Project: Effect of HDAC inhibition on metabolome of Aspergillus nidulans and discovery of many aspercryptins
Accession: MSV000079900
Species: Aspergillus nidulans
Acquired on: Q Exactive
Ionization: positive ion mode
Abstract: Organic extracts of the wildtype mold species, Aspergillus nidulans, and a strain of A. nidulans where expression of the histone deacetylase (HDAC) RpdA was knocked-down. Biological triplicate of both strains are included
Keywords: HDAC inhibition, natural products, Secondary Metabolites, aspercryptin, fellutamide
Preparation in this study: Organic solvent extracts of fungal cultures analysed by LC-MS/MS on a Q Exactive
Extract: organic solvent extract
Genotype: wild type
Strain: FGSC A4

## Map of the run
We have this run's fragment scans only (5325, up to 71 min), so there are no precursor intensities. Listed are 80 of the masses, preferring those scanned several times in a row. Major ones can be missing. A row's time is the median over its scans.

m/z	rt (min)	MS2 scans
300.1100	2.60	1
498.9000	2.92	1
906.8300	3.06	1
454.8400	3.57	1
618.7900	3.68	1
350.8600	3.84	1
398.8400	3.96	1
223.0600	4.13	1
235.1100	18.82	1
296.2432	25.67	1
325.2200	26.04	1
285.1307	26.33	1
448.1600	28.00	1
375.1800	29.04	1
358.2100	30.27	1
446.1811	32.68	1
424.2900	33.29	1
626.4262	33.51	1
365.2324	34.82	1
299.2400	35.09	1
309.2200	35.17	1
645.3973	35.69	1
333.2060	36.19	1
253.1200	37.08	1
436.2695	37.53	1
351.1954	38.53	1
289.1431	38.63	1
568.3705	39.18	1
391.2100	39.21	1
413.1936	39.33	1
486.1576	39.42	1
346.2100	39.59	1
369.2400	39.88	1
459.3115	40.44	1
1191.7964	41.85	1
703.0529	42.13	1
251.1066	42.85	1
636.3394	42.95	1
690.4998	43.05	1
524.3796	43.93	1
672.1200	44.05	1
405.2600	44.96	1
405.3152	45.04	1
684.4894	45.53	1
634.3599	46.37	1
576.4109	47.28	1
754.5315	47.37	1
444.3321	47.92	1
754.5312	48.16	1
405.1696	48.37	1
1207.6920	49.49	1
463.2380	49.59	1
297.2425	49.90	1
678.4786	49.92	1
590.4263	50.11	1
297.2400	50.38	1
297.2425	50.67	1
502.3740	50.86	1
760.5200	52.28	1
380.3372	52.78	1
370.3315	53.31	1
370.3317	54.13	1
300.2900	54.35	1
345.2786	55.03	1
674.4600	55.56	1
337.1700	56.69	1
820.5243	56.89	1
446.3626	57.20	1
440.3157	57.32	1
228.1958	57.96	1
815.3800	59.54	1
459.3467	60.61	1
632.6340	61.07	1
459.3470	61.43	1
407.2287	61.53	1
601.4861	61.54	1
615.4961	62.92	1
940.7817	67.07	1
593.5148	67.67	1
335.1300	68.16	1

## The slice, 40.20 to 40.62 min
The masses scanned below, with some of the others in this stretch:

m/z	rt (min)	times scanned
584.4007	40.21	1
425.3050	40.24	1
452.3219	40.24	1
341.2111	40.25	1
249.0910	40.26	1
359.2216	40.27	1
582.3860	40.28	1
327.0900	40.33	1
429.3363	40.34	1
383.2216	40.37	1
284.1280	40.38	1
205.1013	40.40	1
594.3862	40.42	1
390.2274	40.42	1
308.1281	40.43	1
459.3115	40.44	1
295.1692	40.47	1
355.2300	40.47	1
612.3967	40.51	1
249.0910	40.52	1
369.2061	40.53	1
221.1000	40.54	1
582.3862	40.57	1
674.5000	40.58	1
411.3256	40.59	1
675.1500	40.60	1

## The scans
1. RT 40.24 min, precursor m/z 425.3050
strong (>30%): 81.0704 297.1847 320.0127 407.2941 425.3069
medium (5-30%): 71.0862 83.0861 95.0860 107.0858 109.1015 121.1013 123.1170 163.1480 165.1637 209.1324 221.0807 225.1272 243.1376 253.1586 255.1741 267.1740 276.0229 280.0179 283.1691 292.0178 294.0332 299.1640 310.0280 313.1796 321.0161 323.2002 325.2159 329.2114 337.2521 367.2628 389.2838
Assigned ions: 407.2941 C28H39O2+, 297.1847 C20H25O2+, 165.1637 C12H21+, 81.0704 C6H9+. Composition C28H41O3+; not identified further. (p = 0.95)

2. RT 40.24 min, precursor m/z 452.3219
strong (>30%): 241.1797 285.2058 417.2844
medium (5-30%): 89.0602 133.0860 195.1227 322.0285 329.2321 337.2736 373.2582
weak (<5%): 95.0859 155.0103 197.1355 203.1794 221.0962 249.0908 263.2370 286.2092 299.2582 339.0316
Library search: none. Ranked ion formulas (unconfirmed): C22H46NO8+ 0.33. Low-mass fragments fit 133.0860 C6H13O3+, 89.0602 C4H9O2+.

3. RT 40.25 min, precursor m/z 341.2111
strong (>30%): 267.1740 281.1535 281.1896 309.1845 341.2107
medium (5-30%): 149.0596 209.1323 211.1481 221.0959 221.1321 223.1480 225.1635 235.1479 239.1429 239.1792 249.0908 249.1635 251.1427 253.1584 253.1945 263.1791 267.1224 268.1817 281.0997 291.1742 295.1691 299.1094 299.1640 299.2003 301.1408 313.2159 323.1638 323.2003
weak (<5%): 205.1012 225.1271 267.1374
Fragment formulas: 281.1535 C19H21O2+, 253.1584 C18H21O+, 239.1792 C18H23+. Composition C22H29O3+; not identified further.

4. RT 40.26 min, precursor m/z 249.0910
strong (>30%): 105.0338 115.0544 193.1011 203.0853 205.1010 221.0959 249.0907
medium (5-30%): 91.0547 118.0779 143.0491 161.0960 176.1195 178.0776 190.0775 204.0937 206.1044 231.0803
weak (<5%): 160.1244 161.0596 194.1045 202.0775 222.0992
Assigned product ions: 221.0959 C16H13O+, 205.1010 C16H13+, 203.0853 C16H11+, 193.1011 C15H13+. Composition C17H13O2+; not identified further. (p = 0.99)

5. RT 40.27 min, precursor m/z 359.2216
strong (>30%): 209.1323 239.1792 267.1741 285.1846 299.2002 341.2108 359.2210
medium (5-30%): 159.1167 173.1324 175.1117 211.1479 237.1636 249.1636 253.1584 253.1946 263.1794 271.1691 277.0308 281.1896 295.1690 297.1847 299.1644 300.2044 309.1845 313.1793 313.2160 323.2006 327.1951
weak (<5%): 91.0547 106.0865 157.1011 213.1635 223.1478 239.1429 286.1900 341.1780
Composition C22H31O4+; not identified further. (p = 1.00)

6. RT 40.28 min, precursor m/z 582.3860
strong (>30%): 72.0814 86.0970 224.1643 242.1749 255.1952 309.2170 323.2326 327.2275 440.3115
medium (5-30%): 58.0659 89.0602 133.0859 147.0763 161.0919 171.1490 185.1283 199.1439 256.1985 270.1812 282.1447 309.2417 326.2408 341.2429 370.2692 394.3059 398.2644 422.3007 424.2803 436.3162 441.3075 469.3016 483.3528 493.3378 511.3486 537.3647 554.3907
Assigned ions: 440.3115 C23H42N3O5+, 242.1749 C13H24NO3+, 86.0970 C5H12N+, 72.0814 C4H10N+. Likely formula C29H51N5O7 ([M+H]+, ion C29H52N5O7+). (p = 0.97) Likely class: Peptidomimetics.

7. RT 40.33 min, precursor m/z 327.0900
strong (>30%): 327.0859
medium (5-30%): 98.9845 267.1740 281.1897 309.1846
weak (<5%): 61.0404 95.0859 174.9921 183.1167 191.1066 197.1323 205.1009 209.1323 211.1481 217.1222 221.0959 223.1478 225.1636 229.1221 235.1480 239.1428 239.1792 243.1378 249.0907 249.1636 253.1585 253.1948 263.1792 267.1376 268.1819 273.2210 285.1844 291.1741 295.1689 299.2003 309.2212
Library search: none. No formula scored well. Low-mass fragments fit 95.0859 C7H11+.

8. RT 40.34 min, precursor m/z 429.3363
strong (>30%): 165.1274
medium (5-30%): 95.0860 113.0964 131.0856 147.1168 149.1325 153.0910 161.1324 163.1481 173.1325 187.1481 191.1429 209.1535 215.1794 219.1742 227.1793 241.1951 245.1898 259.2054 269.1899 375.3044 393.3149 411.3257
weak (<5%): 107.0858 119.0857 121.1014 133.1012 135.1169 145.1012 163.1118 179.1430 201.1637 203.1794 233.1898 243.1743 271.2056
Composition C28H45O3+; not identified further. (p = 1.00)

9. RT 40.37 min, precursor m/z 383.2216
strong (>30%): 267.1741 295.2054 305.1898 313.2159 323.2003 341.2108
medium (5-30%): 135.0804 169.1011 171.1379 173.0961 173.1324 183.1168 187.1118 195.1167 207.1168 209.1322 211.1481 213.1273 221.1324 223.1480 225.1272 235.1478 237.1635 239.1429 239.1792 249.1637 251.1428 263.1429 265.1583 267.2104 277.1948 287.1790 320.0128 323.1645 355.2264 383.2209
Composition C24H31O4+; not identified further. (p = 1.00)

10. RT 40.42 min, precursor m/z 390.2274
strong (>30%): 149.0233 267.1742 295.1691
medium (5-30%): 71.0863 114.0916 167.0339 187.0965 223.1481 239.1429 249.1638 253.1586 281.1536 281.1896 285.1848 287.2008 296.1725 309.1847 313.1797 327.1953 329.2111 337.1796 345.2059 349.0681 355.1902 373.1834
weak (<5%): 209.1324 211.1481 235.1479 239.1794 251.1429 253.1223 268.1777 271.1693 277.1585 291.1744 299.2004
Likely formula C22H28O5 ([M+NH4]+, ion C22H32NO5+). (p = 0.87)

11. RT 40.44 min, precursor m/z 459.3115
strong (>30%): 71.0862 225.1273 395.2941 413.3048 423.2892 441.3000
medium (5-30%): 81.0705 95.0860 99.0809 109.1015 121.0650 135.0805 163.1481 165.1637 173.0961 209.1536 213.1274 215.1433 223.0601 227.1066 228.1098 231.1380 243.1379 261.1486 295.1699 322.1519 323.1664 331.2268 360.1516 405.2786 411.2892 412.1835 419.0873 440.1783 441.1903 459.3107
Fragment formulas: 423.2892 C28H39O3+, 413.3048 C27H41O3+, 225.1273 C16H17O+, 71.0862 C5H11+. Tentative composition C28H43O5+. (p = 0.65)

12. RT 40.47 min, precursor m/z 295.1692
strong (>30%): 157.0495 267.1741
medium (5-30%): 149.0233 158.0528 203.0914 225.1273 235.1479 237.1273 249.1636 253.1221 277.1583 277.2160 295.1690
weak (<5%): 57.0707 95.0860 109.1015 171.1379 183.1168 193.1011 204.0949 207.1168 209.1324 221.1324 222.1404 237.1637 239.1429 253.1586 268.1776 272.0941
Composition C20H23O2+; not identified further. Much of the strong signal is not assigned to this ion.

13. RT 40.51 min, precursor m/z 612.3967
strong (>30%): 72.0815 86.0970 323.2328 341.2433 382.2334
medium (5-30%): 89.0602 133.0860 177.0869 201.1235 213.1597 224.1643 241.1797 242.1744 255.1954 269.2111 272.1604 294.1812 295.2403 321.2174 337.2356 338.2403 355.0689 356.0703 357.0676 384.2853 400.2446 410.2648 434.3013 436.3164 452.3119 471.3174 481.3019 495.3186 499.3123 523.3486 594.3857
Likely formula C30H53N5O8 ([M+H]+, ion C30H54N5O8+). (p = 0.98)

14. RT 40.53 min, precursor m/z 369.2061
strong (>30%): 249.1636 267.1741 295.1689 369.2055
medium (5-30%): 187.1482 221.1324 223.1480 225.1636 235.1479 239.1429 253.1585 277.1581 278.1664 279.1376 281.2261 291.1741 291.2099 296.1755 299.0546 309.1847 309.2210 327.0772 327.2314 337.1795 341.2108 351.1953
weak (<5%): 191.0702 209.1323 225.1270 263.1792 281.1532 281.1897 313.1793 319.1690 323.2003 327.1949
Composition C23H29O4+; not identified further. (p = 1.00)

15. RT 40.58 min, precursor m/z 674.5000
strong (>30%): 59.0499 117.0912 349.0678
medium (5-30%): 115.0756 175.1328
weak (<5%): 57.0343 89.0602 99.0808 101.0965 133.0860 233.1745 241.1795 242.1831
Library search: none. No formula scored well. Low-mass fragments fit 117.0912 C6H13O2+, 115.0756 C6H11O2+, 59.0499 C3H7O+.

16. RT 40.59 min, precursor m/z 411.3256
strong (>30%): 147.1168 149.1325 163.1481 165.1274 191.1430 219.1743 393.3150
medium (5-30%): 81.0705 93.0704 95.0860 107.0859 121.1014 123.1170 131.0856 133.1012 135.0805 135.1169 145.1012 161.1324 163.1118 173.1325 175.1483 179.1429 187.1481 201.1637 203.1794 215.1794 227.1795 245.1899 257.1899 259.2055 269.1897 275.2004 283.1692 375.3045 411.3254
Fragment formulas: 219.1743 C15H23O+, 191.1430 C13H19O+, 165.1274 C11H17O+, 163.1481 C12H19+, 149.1325 C11H17+, 147.1168 C11H15+. Composition C28H43O2+; not identified further. (p = 1.00)

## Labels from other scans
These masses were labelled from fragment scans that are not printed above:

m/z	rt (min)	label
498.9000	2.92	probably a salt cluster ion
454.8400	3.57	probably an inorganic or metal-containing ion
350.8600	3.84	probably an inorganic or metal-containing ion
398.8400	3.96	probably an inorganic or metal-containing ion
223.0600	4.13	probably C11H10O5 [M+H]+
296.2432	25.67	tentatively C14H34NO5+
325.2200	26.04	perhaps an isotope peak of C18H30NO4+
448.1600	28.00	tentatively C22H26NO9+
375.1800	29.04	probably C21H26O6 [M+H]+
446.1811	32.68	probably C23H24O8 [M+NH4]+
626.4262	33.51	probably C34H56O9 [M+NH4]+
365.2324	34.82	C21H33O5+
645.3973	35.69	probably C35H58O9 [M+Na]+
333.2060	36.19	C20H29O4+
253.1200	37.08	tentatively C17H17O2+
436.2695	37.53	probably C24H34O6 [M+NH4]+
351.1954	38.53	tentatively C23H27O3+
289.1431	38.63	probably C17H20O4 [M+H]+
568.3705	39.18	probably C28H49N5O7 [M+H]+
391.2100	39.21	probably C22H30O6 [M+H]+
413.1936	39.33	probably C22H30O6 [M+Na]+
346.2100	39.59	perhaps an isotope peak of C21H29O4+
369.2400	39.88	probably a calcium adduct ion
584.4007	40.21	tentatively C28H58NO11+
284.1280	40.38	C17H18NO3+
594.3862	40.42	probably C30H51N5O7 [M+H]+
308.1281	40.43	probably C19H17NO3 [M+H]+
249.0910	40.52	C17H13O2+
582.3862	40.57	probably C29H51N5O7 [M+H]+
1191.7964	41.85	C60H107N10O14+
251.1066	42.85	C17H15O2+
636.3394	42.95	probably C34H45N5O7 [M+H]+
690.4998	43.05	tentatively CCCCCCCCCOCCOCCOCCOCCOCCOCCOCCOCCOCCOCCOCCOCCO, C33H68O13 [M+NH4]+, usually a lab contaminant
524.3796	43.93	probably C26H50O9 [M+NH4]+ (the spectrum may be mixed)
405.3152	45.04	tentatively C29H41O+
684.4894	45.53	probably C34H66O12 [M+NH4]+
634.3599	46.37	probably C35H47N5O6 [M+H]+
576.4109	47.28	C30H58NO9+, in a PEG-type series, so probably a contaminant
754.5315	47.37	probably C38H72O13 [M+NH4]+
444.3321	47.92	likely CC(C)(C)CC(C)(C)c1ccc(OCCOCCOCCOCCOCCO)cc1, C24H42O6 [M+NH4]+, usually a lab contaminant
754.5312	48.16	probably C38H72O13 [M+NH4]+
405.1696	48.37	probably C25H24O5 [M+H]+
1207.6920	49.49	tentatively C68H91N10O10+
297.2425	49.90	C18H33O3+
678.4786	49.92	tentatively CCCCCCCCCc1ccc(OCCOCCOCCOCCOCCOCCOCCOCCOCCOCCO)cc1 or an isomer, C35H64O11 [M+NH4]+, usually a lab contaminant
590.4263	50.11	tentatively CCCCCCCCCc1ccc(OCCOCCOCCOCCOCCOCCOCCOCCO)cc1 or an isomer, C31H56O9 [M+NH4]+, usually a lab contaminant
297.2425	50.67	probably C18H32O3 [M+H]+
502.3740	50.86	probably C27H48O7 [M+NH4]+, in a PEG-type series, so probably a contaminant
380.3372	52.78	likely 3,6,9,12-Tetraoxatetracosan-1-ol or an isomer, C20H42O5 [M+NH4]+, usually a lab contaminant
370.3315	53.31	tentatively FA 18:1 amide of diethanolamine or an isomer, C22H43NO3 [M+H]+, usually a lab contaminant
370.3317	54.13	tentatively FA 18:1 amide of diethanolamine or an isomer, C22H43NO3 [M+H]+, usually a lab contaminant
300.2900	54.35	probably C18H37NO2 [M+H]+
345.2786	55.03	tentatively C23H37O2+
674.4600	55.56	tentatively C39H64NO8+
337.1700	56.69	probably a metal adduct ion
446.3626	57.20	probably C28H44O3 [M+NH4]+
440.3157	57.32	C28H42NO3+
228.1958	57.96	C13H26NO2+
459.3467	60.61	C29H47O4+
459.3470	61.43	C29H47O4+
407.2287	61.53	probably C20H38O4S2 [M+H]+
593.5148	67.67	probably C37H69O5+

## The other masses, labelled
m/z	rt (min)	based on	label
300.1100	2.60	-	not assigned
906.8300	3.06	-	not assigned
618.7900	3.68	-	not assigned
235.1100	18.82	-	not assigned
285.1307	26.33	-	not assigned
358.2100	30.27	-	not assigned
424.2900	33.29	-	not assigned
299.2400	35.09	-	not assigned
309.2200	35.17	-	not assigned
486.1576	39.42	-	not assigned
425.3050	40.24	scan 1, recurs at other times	C28H41O3+ (perhaps background, or a peak's tail)
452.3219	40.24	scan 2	not assigned
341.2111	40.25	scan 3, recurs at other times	probably C22H29O3+ (perhaps background, or a peak's tail)
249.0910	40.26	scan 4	C17H13O2+
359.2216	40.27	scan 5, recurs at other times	C22H31O4+ (perhaps background, or a peak's tail)
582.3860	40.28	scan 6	probably C29H51N5O7 [M+H]+
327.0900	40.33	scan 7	not assigned
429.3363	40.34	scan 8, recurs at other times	C28H45O3+ (perhaps background, or a peak's tail)
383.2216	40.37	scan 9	C24H31O4+
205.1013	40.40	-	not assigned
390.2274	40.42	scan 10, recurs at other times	probably C22H28O5 [M+NH4]+ (perhaps background, or a peak's tail)
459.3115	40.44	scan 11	tentatively C28H43O5+
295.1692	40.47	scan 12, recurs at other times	probably C20H23O2+ (the spectrum may be mixed) (perhaps background, or a peak's tail)
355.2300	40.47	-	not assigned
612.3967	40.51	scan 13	probably C30H53N5O8 [M+H]+
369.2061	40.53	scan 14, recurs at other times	C23H29O4+ (perhaps background, or a peak's tail)
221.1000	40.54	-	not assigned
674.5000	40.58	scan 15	not assigned
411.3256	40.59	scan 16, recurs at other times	C28H43O2+ (perhaps background, or a peak's tail)
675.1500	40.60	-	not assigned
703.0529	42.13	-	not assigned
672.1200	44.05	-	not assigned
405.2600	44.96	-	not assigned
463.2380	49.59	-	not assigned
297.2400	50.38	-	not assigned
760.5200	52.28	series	probably an ethoxylated polymer, one of a series with steps of C2H4O
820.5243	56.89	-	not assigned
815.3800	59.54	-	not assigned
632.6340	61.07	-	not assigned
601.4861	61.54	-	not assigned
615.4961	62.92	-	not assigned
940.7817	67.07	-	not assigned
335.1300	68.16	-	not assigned